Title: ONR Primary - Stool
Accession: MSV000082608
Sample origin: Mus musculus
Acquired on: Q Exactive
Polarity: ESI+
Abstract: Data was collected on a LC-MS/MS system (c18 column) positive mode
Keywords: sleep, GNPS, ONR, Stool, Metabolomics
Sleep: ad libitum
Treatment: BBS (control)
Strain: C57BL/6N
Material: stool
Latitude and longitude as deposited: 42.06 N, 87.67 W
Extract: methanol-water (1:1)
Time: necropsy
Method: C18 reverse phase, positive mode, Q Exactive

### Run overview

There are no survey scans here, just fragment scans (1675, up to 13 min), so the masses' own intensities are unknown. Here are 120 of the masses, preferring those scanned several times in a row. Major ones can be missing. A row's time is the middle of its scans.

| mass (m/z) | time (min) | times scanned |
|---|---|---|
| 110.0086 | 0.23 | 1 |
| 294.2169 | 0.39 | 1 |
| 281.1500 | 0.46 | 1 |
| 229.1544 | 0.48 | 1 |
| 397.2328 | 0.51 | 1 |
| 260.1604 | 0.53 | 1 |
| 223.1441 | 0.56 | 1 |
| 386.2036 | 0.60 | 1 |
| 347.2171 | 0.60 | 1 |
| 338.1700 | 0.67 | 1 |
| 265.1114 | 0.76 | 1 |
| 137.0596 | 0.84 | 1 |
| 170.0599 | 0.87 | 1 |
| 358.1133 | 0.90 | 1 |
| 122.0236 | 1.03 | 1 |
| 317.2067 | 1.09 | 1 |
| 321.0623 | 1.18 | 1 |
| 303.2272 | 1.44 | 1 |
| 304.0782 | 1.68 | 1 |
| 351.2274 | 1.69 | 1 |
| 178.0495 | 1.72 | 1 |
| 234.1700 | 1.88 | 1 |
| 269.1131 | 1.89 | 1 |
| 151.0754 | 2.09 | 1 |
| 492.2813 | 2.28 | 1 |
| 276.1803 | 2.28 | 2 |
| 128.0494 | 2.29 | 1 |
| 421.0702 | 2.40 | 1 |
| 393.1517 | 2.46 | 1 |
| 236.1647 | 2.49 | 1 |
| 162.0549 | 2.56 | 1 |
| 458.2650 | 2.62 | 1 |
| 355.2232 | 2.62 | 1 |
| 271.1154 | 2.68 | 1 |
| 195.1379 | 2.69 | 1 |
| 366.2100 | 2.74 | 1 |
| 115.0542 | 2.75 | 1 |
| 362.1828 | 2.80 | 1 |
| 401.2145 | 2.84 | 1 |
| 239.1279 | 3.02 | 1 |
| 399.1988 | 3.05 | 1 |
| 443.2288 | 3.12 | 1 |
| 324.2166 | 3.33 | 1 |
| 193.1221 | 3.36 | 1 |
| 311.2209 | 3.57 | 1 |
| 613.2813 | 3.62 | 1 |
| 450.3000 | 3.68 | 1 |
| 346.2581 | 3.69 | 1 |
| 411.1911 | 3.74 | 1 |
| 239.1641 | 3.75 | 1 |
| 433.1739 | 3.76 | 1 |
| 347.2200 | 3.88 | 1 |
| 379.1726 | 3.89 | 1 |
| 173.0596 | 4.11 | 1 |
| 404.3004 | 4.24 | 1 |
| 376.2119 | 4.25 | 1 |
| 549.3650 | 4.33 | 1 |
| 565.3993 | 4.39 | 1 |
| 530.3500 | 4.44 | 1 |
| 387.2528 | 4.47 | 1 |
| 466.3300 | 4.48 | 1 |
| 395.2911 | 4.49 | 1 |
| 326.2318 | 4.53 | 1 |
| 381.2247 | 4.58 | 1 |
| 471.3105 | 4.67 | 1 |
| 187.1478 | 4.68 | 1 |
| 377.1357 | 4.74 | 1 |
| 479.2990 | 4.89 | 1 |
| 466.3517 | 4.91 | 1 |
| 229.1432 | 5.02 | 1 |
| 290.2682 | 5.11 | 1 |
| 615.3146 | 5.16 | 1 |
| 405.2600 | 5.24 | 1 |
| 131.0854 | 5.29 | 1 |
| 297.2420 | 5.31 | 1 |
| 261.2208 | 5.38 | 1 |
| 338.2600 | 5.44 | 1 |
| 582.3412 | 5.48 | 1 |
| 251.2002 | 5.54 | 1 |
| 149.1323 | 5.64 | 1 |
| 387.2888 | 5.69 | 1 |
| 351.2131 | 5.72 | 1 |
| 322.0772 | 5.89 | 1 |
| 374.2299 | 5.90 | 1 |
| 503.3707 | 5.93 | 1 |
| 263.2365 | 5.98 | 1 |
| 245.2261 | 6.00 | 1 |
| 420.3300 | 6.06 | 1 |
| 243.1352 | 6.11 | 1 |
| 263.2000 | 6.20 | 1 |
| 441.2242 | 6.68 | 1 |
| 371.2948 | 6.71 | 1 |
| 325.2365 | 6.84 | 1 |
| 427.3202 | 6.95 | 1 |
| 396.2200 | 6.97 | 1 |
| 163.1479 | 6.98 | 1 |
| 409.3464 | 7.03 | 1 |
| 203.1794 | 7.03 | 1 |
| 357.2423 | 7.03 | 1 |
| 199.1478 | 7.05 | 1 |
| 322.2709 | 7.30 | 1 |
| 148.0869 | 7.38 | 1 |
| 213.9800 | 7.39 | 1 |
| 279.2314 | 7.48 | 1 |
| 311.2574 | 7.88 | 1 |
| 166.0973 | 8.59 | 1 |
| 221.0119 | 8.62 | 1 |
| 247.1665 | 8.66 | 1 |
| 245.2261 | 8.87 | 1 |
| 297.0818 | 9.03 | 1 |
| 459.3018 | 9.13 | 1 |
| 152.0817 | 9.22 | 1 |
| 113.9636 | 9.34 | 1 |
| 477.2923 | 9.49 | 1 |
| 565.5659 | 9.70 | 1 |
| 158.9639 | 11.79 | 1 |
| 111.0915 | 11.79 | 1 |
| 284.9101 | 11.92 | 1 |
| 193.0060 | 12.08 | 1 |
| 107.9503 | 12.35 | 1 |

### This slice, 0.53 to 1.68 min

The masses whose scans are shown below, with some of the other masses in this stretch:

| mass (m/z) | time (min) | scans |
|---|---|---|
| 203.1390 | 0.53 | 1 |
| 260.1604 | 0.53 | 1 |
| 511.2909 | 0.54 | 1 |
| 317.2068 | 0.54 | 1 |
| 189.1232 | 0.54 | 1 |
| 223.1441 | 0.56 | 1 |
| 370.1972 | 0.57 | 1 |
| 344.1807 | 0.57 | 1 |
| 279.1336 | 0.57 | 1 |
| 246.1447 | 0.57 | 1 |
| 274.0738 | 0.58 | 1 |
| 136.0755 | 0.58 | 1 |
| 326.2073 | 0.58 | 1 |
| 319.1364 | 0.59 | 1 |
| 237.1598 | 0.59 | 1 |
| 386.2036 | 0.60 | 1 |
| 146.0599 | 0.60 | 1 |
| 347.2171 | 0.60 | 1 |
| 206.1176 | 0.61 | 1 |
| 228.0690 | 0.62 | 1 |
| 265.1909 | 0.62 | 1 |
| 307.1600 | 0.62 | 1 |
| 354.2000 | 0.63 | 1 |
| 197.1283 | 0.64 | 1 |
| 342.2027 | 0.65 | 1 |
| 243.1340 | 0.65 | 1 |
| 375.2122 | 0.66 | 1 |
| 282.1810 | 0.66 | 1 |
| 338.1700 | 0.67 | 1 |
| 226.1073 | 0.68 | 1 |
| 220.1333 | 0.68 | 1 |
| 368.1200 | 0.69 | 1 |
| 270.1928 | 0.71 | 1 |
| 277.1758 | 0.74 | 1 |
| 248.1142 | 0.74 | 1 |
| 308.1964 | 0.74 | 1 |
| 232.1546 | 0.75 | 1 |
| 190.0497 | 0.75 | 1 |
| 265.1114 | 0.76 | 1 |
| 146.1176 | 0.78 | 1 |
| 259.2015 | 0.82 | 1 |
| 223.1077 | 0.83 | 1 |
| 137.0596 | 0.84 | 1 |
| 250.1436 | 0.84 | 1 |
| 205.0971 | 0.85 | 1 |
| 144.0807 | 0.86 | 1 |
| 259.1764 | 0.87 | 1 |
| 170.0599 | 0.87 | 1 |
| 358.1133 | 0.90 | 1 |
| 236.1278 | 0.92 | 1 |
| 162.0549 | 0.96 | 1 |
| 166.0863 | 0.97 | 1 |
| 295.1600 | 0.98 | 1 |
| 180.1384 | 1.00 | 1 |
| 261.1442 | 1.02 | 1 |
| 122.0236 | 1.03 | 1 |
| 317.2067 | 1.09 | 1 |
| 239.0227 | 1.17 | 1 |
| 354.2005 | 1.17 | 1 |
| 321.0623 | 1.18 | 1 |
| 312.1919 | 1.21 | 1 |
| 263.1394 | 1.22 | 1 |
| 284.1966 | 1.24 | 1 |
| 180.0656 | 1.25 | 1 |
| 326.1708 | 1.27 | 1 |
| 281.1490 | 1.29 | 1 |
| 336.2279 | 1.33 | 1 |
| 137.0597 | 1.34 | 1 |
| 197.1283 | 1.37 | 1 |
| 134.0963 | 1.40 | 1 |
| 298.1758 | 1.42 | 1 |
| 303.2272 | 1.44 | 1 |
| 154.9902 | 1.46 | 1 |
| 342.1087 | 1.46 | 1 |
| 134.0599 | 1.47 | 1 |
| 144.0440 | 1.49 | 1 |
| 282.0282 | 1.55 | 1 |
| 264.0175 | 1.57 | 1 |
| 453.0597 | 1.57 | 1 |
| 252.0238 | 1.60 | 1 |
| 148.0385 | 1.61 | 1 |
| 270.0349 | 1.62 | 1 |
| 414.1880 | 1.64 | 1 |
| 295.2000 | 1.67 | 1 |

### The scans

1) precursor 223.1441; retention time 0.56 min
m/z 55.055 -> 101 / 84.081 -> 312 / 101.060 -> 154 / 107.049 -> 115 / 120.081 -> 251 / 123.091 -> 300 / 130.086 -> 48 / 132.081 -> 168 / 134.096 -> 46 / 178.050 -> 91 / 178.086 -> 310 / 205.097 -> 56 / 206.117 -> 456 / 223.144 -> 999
Composition C12H19N2O2+; not identified further.
Annotated peaks:
  55.055 = C4H7+
  84.081 = C5H10N+
  101.060 = C5H9O2+
  107.049 = C7H7O+
  120.081 = C8H10N+
  123.091 = C7H11N2+
  130.086 = C6H12NO2+
  132.081 = C9H10N+
  134.096 = C9H12N+
  178.086 = C10H12NO2+
  206.117 = C12H16NO2+
  223.144 = C12H19N2O2+ precursor

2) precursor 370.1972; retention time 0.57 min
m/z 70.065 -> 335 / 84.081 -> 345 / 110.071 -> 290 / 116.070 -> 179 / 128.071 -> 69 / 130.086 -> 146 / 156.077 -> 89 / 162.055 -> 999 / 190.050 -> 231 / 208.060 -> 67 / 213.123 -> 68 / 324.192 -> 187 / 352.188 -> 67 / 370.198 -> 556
Best ion formula, uncertain: C17H28N3O6+.
Annotated peaks:
  70.065 = C4H8N+
  84.081 = C5H10N+
  110.071 = C5H8N3+
  116.070 = C5H10NO2+
  128.071 = C6H10NO2+
  130.086 = C6H12NO2+
  156.077 = C6H10N3O2+
  162.055 = C9H8NO2+
  190.050 = C10H8NO3+
  208.060 = C10H10NO4+
  213.123 = C10H17N2O3+
  324.192 = C16H26N3O4+
  370.198 = C17H28N3O6+ precursor

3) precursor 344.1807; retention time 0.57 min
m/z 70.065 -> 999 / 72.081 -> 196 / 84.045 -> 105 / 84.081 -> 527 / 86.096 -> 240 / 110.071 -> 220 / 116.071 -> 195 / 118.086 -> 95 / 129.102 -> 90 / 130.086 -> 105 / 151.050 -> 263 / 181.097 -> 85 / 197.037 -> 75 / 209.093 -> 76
Ion C15H26N3O6+, likely [M+H]+ of C15H25N3O6; structure open.
Annotated peaks:
  70.065 = C4H8N+
  72.081 = C4H10N+
  84.045 = C4H6NO+
  84.081 = C5H10N+
  86.096 = C5H12N+
  110.071 = C5H8N3+
  116.071 = C5H10NO2+
  118.086 = C5H12NO2+
  129.102 = C6H13N2O+
  130.086 = C6H12NO2+
  151.050 = C7H7N2O2+
  181.097 = C9H13N2O2+

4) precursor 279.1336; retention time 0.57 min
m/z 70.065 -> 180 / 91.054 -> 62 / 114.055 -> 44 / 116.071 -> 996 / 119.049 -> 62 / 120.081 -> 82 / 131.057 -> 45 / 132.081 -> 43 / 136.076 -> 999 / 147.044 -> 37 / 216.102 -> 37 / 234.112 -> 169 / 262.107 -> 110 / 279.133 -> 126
Putatively tyrosyl-proline (C14H18N2O4, [M+H]+): NC(Cc1ccc(O)cc1)C(=O)N1CCCC1C(=O)O No standard was run, so an isomer is possible.
Annotated peaks:
  70.065 = C4H8N+ pyrrolinium (proline/pyrrolidine immonium)
  91.054 = C7H7+ benzyl/tropylium
  114.055 = C5H8NO2+ from *N1CCCC1C(=O)O
  116.071 = C5H10NO2+ from *N1CCCC1C(=O)O
  119.049 = C8H7O+
  120.081 = C8H10N+ phenylalanine immonium
  132.081 = C9H10N+
  136.076 = C8H10NO+ tyrosine immonium
  147.044 = C9H7O2+
  216.102 = C13H14NO2+
  234.112 = C13H16NO3+
  262.107 = C14H16NO4+
  279.133 = C14H19N2O4+ precursor

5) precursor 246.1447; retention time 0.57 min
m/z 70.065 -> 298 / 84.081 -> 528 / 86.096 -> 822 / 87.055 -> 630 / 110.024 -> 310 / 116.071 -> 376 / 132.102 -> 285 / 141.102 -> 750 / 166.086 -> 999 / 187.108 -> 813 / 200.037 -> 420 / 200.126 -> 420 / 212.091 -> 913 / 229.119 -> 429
Ion C10H20N3O4+, likely [M+H]+ of C10H19N3O4; structure open.
Annotated peaks:
  70.065 = C4H8N+
  84.081 = C5H10N+
  86.096 = C5H12N+
  87.055 = C3H7N2O+
  110.024 = C5H4NO2+
  116.071 = C5H10NO2+
  132.102 = C6H14NO2+
  141.102 = C7H13N2O+
  166.086 = C9H12NO2+
  187.108 = C8H15N2O3+
  229.119 = C10H17N2O4+

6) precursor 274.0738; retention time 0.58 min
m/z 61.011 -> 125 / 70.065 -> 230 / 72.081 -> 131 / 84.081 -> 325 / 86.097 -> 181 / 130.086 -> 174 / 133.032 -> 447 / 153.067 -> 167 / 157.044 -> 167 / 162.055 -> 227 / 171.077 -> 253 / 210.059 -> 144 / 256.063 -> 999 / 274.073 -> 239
Ion C11H16NO5S+, likely [M+H]+ of C11H15NO5S; structure open.
Ranked candidates for C11H15NO5S [M+H]+:
  CSCCC(NC(=O)c1ccc(CO)o1)C(=O)O (in silico): 0.16
  other: 0.84
Annotated peaks:
  61.011 = C2H5S+
  70.065 = C4H8N+
  72.081 = C4H10N+
  84.081 = C5H10N+
  86.097 = C5H12N+
  130.086 = C6H12NO2+
  133.032 = C5H9O2S+
  162.055 = C9H8NO2+
  210.059 = C10H12NO2S+
  256.063 = C11H14NO4S+
  274.073 = C11H16NO5S+ precursor

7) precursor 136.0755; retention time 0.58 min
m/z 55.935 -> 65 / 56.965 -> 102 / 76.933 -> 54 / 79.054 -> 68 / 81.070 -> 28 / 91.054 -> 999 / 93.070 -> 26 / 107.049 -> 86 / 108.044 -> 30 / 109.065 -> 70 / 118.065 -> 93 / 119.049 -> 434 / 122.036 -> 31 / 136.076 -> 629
Composition C8H10NO+; not identified further.
Annotated peaks:
  79.054 = C6H7+
  91.054 = C7H7+
  107.049 = C7H7O+
  109.065 = C7H9O+
  118.065 = C8H8N+
  119.049 = C8H7O+
  136.076 = C8H10NO+ precursor

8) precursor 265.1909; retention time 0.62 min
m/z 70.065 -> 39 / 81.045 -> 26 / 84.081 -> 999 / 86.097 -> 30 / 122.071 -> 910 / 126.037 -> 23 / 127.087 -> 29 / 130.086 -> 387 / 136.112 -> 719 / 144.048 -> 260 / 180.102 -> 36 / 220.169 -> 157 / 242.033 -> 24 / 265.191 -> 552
Composition C15H25N2O2+; not identified further. Likely class: Carboxylic acids and derivatives.
Annotated peaks:
  84.081 = C5H10N+
  130.086 = C6H12NO2+
  136.112 = C9H14N+
  220.169 = C14H22NO+
  265.191 = C15H25N2O2+ precursor

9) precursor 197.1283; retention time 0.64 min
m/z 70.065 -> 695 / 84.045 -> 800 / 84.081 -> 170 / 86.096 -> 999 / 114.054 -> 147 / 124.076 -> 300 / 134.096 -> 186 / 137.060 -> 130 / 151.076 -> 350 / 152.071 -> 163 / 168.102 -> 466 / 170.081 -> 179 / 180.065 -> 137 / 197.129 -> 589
Composition C10H17N2O2+; not identified further.
Ranked candidates:
  Fasoracetam, O=C1CCC(C(=O)N2CCCCC2)N1 as [M+H]+: 0.34
  4-amino-5-oxo-5-piperidin-1-ylpentanoic acid, NC(CCC(=O)O)C(=O)N1CCCCC1 as [M+H-H2O]+: 0.10
  other: 0.56
Annotated peaks:
  70.065 = C4H8N+
  84.045 = C4H6NO+
  84.081 = C5H10N+
  86.096 = C5H12N+
  114.054 = C5H8NO2+
  124.076 = C7H10NO+
  134.096 = C9H12N+
  137.060 = C8H9O2+
  151.076 = C9H11O2+
  152.071 = C8H10NO2+
  168.102 = C9H14NO2+
  197.129 = C10H17N2O2+ precursor

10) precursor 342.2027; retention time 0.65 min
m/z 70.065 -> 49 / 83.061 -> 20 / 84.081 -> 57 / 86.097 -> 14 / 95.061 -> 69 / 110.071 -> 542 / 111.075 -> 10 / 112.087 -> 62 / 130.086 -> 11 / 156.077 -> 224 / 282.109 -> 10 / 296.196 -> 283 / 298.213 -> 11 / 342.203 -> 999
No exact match. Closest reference: a known compound, CCCCCCCCC(=O)NC(Cc1c[nH]cn1)C(=O)O ([M+H]+ 296.1969), shifted by +46.0055 (+CH2O2). Formula C16H27N3O5, [M+H]+. The formula is firmer than the structure.
Annotated peaks:
  70.065 = C4H8N+
  83.061 = C4H7N2+
  84.081 = C5H10N+
  86.097 = C5H12N+
  95.061 = C5H7N2+
  110.071 = C5H8N3+
  112.087 = C5H10N3+
  130.086 = C6H12NO2+
  156.077 = C6H10N3O2+
  296.196 = C15H26N3O3+
  298.213 = C15H28N3O3+
  342.203 = C16H28N3O5+ precursor

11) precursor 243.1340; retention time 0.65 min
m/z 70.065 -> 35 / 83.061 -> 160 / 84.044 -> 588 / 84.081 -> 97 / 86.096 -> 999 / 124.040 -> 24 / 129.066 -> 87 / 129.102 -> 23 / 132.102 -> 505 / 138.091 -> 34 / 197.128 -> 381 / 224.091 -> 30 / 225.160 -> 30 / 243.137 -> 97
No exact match. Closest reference: Pyroglutamylvaline, CC(C)C(NC(=O)C1CCC(=O)N1)C(=O)O ([M+H]+ 229.1183), shifted by +14.0157 (+CH2). So [M+H]+ of C11H18N2O4. Suggests one more CH2 (methylated form or homolog). Treat the relationship as a lead only.
Annotated peaks:
  70.065 = C4H8N+
  84.044 = C4H6NO+
  84.081 = C5H10N+
  86.096 = C5H12N+
  129.066 = C5H9N2O2+
  132.102 = C6H14NO2+
  138.091 = C8H12NO+
  197.128 = C10H17N2O2+
  243.137 = C11H19N2O4+ precursor

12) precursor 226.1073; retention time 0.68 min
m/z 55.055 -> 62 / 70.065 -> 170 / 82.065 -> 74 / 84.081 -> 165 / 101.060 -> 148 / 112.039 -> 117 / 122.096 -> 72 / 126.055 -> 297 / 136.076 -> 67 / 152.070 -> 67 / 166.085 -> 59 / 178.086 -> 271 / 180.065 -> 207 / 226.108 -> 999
Ion C11H16NO4+, likely [M+H]+ of C11H15NO4; structure open.
Annotated peaks:
  55.055 = C4H7+
  70.065 = C4H8N+
  82.065 = C5H8N+
  84.081 = C5H10N+
  101.060 = C5H9O2+
  112.039 = C5H6NO2+
  122.096 = C8H12N+
  126.055 = C6H8NO2+
  136.076 = C8H10NO+
  152.070 = C8H10NO2+
  166.085 = C9H12NO2+
  178.086 = C10H12NO2+
  180.065 = C9H10NO3+
  226.108 = C11H16NO4+ precursor

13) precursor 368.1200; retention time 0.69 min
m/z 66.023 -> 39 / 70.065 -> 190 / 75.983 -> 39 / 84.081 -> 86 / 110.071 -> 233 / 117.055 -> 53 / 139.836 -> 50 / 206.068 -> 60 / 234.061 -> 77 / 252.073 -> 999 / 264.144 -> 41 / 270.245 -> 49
Ion C14H18N5O7+, likely [M+H]+ of C14H17N5O7; structure open.
Ranked candidates for C14H17N5O7 [M+H]+:
  O=C(O)CC(Nc1ncnc2c1ncn2C1CC(O)C(CO)O1)C(=O)O (in silico): 0.20
  other: 0.80
Annotated peaks:
  70.065 = C4H8N+
  84.081 = C5H10N+
  110.071 = C5H8N3+
  117.055 = C5H9O3+
  252.073 = C9H10N5O4+

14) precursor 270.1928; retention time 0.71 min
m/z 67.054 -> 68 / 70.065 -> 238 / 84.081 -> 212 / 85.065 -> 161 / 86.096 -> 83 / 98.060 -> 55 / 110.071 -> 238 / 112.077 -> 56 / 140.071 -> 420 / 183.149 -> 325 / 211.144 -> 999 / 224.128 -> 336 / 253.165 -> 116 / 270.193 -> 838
Ion C12H24N5O2+, likely [M+H]+ of C12H23N5O2; structure open. Likely class: Carboxylic acids and derivatives.
Ranked candidates for C12H23N5O2 [M+H]+:
  cyclo(L-Leu-Arg), CC(C)CC1NC(=O)C(CCCNC(=N)N)NC1=O: 0.45
  CCC(C)C1NC(=O)C(CCCNC(=N)N)NC1=O (in silico): 0.04
  other: 0.51
Annotated peaks:
  67.054 = C5H7+
  70.065 = C4H8N+
  84.081 = C5H10N+
  85.065 = C5H9O+
  86.096 = C5H12N+
  98.060 = C5H8NO+
  110.071 = C5H8N3+
  140.071 = C7H10NO2+
  183.149 = C10H19N2O+
  211.144 = C11H19N2O2+
  253.165 = C12H21N4O2+
  270.193 = C12H24N5O2+ precursor

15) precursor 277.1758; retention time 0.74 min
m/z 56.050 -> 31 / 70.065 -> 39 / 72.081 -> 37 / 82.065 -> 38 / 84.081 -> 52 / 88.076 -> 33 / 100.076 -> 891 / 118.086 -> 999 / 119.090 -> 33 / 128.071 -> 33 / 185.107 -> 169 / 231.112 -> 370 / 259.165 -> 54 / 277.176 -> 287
Ion C12H25N2O5+, likely [M+H]+ of C12H24N2O5; structure open. Likely class: Carboxylic acids and derivatives.
Annotated peaks:
  84.081 = C5H10N+
  100.076 = C5H10NO+
  118.086 = C5H12NO2+
  259.165 = C12H23N2O4+
  277.176 = C12H25N2O5+ precursor

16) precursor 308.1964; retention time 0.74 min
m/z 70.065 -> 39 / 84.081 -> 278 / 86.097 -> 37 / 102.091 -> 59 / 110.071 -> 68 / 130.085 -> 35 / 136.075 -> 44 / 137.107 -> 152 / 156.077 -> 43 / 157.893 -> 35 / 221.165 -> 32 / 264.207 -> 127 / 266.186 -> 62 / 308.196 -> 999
Best ion formula, uncertain: C16H26N3O3+.
Annotated peaks:
  70.065 = C4H8N+
  84.081 = C5H10N+
  86.097 = C5H12N+
  102.091 = C5H12NO+
  110.071 = C5H8N3+
  130.085 = C6H12NO2+
  136.075 = C8H10NO+
  137.107 = C8H13N2+
  156.077 = C6H10N3O2+
  221.165 = C13H21N2O+
  264.207 = C15H26N3O+
  266.186 = C14H24N3O2+
  308.196 = C16H26N3O3+ precursor

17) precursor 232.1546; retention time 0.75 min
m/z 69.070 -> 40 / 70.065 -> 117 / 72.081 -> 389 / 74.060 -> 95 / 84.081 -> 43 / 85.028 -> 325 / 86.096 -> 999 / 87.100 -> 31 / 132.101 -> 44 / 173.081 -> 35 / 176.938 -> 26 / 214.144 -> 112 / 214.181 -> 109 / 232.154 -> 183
Composition C11H22NO4+; not identified further.
Annotated peaks:
  69.070 = C5H9+
  70.065 = C4H8N+
  72.081 = C4H10N+
  74.060 = C3H8NO+
  84.081 = C5H10N+
  85.028 = C4H5O2+
  86.096 = C5H12N+
  132.101 = C6H14NO2+
  214.144 = C11H20NO3+
  232.154 = C11H22NO4+ precursor

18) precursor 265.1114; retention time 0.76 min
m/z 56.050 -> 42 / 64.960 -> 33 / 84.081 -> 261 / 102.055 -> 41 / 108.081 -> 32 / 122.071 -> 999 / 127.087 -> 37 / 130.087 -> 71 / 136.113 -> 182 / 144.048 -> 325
Composition C12H17N4OS+; not identified further. Likely class: Diazines.
Annotated peaks:
  56.050 = C3H6N+
  84.081 = C5H10N+
  122.071 = C6H8N3+
  136.113 = C9H14N+
  144.048 = C6H10NOS+

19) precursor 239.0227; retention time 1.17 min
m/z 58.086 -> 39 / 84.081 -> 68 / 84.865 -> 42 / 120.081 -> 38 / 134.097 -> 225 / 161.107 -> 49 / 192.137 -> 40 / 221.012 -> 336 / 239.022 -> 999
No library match. No formula scored well. Mass differences fit H2O to 221.012.

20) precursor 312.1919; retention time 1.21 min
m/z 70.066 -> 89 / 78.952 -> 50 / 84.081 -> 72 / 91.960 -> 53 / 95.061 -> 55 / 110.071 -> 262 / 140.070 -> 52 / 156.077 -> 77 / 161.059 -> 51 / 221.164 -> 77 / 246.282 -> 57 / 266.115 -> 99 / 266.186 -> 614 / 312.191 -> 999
Best ion formula, uncertain: C15H26N3O4+. This scan alone may not settle the call.
Annotated peaks:
  70.066 = C4H8N+
  84.081 = C5H10N+
  95.061 = C5H7N2+
  110.071 = C5H8N3+
  140.070 = C7H10NO2+
  156.077 = C6H10N3O2+
  221.164 = C13H21N2O+
  266.186 = C14H24N3O2+
  312.191 = C15H26N3O4+ precursor

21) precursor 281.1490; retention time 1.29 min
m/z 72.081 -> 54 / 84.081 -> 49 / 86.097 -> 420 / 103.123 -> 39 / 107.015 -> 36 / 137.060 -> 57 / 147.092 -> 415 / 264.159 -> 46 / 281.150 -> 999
Composition C14H21N2O4+; not identified further. This scan alone may not settle the call.
Annotated peaks:
  72.081 = C4H10N+
  84.081 = C5H10N+
  86.097 = C5H12N+
  103.123 = C5H15N2+
  137.060 = C8H9O2+
  147.092 = C9H11N2+
  281.150 = C14H21N2O4+ precursor

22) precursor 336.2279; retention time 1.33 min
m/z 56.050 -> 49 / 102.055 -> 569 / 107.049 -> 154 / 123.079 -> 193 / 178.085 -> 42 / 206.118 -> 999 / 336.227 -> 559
Ion C18H30N3O3+, likely [M+H]+ of C18H29N3O3; structure open.
Ranked candidates for C18H29N3O3 [M+H]+:
  CC(=O)NCCCCNCCCNC(=O)CCc1ccc(O)cc1 (in silico): 0.17
  CC(=O)NCCCNCCCCNC(=O)CCc1ccc(O)cc1 (in silico): 0.04
  other: 0.79
Annotated peaks:
  56.050 = C3H6N+
  102.055 = C4H8NO2+
  107.049 = C7H7O+
  206.118 = C12H16NO2+
  336.227 = C18H30N3O3+ precursor

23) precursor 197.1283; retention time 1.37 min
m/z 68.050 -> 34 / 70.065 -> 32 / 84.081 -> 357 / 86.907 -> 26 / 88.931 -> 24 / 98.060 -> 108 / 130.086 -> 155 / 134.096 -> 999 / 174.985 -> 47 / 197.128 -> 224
Likely alpha-Amino-1H-pyrrole-1-hexanoic acid, NC(CCCCn1cccc1)C(=O)O (C10H16N2O2, [M+H]+).
Ranked candidates for C10H16N2O2 [M+H]+:
  alpha-Amino-1H-pyrrole-1-hexanoic acid, NC(CCCCn1cccc1)C(=O)O: 0.71
  other: 0.29
Annotated peaks:
  84.081 = C5H10N+
  98.060 = C5H8NO+
  130.086 = C6H12NO2+ from *CCCCC(N)C(=O)O
  134.096 = C9H12N+
  197.128 = C10H17N2O2+ precursor

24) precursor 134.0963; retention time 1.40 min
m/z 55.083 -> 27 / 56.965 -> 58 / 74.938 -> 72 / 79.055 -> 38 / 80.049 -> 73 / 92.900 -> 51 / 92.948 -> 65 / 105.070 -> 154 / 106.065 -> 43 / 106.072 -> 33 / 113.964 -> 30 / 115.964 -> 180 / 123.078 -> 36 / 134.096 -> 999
Composition C9H12N+; not identified further. Possibly formed in the source.

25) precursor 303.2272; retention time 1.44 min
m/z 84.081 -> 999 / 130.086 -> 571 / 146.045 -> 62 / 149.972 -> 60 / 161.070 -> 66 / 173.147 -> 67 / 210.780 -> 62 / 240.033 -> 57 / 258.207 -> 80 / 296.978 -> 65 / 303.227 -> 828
Ion C15H31N2O4+, likely [M+H]+ of C15H30N2O4; structure open. This scan alone may not settle the call.
Ranked candidates for C15H30N2O4 [M+H]+:
  CCCCCCC(O)CC(=O)NC(CCCCN)C(=O)O (in silico): 0.11
  3-hydroxydecanoyl ornithine, CCCCCCCC(O)CC(=O)NC(CCCN)C(=O)O: 0.09
  other: 0.80
Annotated peaks:
  84.081 = C5H10N+
  130.086 = C6H12NO2+
  146.045 = C5H8NO4+
  258.207 = C14H28NO3+
  303.227 = C15H31N2O4+ precursor

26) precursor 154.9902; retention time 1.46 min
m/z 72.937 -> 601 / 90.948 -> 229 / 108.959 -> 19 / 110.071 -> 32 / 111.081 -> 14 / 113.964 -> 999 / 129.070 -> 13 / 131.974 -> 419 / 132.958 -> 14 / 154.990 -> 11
Likely inorganic or metal-containing ion.

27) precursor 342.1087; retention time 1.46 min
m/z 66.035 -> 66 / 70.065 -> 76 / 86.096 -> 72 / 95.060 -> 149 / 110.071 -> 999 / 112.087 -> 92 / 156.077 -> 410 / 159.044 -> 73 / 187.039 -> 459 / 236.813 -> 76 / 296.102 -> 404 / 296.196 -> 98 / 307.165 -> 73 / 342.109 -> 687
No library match. Candidate ion formulas, none certain: C17H16N3O5+ 0.84. The first would be C17H15N3O5 as [M+H]+. Under C17H16N3O5+: assigned ions: 296.102 C16H14N3O3+, 187.039 C11H7O3+, 159.044 C10H7O2+, 156.077 C6H10N3O2+, 112.087 C5H10N3+, 110.071 C5H8N3+, 95.060 C5H7N2+, 70.065 C4H8N+. Mass differences fit CH2O2 to 296.102.

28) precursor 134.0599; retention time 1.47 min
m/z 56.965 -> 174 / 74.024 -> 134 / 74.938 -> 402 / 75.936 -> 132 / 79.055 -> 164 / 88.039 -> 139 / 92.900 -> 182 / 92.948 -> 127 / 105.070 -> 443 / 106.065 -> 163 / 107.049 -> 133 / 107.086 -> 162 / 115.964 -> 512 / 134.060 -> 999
Best ion formula, uncertain: C8H8NO+.

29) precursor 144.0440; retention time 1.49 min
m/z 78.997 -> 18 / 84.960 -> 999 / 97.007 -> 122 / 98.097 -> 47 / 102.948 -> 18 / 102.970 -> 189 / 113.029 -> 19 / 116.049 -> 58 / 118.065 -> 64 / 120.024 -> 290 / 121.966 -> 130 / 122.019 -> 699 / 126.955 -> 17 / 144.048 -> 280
Best ion formula, uncertain: C9H6NO+. This scan alone may not settle the call. Some main peaks are unassigned, so the spectrum may be mixed.

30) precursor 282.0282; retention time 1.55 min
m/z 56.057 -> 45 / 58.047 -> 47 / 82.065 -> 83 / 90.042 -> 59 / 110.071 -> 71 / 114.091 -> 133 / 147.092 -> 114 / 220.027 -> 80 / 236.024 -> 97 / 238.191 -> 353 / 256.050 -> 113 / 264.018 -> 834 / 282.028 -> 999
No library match. No formula scored well. Mass differences fit H2O to 264.018. By mass alone: 114.091 C6H12NO+, 82.065 C5H8N+.

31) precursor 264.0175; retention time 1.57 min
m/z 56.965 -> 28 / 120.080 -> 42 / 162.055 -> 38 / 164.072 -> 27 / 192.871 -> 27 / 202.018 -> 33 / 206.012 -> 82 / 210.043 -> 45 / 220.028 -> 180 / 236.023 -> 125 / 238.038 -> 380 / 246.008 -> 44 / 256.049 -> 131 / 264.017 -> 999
Likely metal adduct ion.

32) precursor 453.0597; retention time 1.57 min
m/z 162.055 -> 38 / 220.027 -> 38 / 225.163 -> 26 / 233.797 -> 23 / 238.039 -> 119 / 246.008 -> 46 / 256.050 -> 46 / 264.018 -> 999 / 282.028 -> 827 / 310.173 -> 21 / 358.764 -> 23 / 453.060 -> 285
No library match. Candidate ion formulas, none certain: C18H17N2O10S+ 0.87. The first would be C18H16N2O10S as [M+H]+. Under C18H17N2O10S+: fragment formulas: 282.028 C8H12NO8S+, 264.018 C8H10NO7S+, 246.008 C8H8NO6S+.

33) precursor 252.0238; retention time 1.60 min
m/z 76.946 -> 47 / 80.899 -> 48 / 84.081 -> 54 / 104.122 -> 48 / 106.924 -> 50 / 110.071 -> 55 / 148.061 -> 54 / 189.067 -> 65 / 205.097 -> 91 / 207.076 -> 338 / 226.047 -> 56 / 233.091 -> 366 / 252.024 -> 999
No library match. No formula scored well.

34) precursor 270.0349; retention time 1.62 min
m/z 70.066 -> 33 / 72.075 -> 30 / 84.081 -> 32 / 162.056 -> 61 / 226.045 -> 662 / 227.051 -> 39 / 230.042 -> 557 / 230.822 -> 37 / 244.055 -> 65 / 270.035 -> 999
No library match. Candidate ion formulas, none certain: C5H14NNaO8P+ 0.55. The first would be C5H14NO8P as [M+Na]+. Under C5H14NNaO8P+: fragment formulas: 230.042 C5H13NO7P+, 226.045 C4H14NNaO6P+, 84.081 C5H10N+, 70.066 C4H8N+. Mass differences fit CO2 to 226.045.

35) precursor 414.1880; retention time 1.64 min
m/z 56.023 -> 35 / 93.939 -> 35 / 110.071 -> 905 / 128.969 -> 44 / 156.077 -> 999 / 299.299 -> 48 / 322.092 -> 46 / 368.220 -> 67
Best ion formula, uncertain: C18H28N3O8+. This scan alone may not settle the call.
Annotated peaks:
  110.071 = C5H8N3+
  156.077 = C6H10N3O2+
  322.092 = C15H16NO7+

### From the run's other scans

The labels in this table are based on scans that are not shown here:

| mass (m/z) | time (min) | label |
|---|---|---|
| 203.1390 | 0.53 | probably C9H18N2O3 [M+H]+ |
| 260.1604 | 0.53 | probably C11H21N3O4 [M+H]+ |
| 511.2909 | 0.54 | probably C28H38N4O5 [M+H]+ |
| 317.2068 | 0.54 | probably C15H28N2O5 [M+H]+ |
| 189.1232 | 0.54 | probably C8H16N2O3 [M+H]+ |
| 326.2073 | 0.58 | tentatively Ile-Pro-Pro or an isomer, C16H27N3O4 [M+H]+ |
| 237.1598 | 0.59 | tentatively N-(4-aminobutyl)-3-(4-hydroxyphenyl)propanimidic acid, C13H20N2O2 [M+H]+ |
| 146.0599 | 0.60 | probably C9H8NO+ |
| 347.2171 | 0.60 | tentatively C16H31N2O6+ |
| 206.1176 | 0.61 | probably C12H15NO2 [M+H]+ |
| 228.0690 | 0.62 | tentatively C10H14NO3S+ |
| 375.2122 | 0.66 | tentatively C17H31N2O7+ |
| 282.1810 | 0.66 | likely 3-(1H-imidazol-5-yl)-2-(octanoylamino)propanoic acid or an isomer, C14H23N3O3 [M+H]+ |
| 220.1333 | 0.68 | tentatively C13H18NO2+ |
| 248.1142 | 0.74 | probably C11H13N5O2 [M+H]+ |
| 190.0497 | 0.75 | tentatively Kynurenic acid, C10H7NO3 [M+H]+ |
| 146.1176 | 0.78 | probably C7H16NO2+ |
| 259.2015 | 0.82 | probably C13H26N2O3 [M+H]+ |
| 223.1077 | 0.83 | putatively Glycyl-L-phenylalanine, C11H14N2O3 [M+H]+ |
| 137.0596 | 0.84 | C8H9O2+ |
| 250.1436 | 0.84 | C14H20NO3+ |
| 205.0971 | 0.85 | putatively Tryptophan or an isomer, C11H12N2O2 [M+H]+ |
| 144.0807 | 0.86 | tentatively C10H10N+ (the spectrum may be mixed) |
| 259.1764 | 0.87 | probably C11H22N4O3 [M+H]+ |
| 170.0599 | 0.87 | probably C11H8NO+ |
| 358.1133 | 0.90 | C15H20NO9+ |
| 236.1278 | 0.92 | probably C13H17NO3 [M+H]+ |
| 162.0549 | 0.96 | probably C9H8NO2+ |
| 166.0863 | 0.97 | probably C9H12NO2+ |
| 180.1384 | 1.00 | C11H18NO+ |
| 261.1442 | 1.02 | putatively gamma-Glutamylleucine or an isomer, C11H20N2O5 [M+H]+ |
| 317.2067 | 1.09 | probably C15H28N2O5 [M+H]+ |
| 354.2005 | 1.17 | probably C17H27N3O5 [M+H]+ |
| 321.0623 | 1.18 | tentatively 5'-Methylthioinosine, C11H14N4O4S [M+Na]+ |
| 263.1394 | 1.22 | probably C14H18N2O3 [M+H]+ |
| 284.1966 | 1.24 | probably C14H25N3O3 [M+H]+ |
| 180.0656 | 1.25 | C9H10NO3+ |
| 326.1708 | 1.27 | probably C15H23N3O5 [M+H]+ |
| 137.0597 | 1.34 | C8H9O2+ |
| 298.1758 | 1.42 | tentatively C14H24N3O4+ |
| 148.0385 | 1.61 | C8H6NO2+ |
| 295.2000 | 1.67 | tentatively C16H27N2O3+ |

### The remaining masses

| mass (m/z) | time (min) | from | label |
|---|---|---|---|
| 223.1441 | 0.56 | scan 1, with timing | probably [M+NH4]+ of the molecule that gives 206.1176 (C12H15NO2) |
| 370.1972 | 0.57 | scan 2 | tentatively C17H28N3O6+ |
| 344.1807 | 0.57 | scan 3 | probably C15H25N3O6 [M+H]+ |
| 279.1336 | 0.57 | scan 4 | putatively tyrosyl-proline, C14H18N2O4 [M+H]+ |
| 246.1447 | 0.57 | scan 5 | probably C10H19N3O4 [M+H]+ |
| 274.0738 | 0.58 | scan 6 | probably C11H15NO5S [M+H]+ |
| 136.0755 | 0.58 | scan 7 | C8H10NO+ |
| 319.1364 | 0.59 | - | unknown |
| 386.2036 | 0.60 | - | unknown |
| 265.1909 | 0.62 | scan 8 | C15H25N2O2+ |
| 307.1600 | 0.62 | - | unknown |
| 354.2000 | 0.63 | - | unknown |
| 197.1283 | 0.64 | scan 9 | C10H17N2O2+ |
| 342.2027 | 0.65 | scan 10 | probably C16H27N3O5 [M+H]+ |
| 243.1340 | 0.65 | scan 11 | probably C11H18N2O4 [M+H]+ |
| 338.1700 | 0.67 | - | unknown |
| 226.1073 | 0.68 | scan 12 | probably C11H15NO4 [M+H]+ |
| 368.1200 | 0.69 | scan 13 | probably C14H17N5O7 [M+H]+ |
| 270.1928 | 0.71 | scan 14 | probably C12H23N5O2 [M+H]+ |
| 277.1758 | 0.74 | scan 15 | probably C12H24N2O5 [M+H]+ |
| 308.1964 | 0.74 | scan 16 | tentatively C16H26N3O3+ |
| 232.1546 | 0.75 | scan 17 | C11H22NO4+ |
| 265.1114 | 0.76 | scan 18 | C12H17N4OS+ |
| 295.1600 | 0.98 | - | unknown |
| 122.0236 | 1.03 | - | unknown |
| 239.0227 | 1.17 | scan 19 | unknown |
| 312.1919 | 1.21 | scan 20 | tentatively C15H26N3O4+ |
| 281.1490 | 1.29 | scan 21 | probably C14H21N2O4+ |
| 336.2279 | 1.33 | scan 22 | probably C18H29N3O3 [M+H]+ |
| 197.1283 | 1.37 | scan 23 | likely alpha-Amino-1H-pyrrole-1-hexanoic acid, C10H16N2O2 [M+H]+ |
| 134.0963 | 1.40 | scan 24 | probably C9H12N+ |
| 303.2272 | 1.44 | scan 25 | probably C15H30N2O4 [M+H]+ |
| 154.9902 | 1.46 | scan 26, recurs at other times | probably an inorganic or metal-containing ion (perhaps background, or a peak's tail) |
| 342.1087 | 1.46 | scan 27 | unknown |
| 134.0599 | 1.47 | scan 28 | tentatively C8H8NO+ |
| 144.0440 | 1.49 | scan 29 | tentatively C9H6NO+ (the spectrum may be mixed) |
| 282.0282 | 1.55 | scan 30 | unknown |
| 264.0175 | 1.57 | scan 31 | probably a metal adduct ion |
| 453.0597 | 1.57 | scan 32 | unknown |
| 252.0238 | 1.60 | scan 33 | unknown |
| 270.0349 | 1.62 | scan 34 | unknown |
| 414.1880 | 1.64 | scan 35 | tentatively C18H28N3O8+ |

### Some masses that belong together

- At 0.61 min, 2 masses probably come from one molecule, C12H15NO2: 206.1176 [M+H]+ and 223.1441 [M+NH4]+.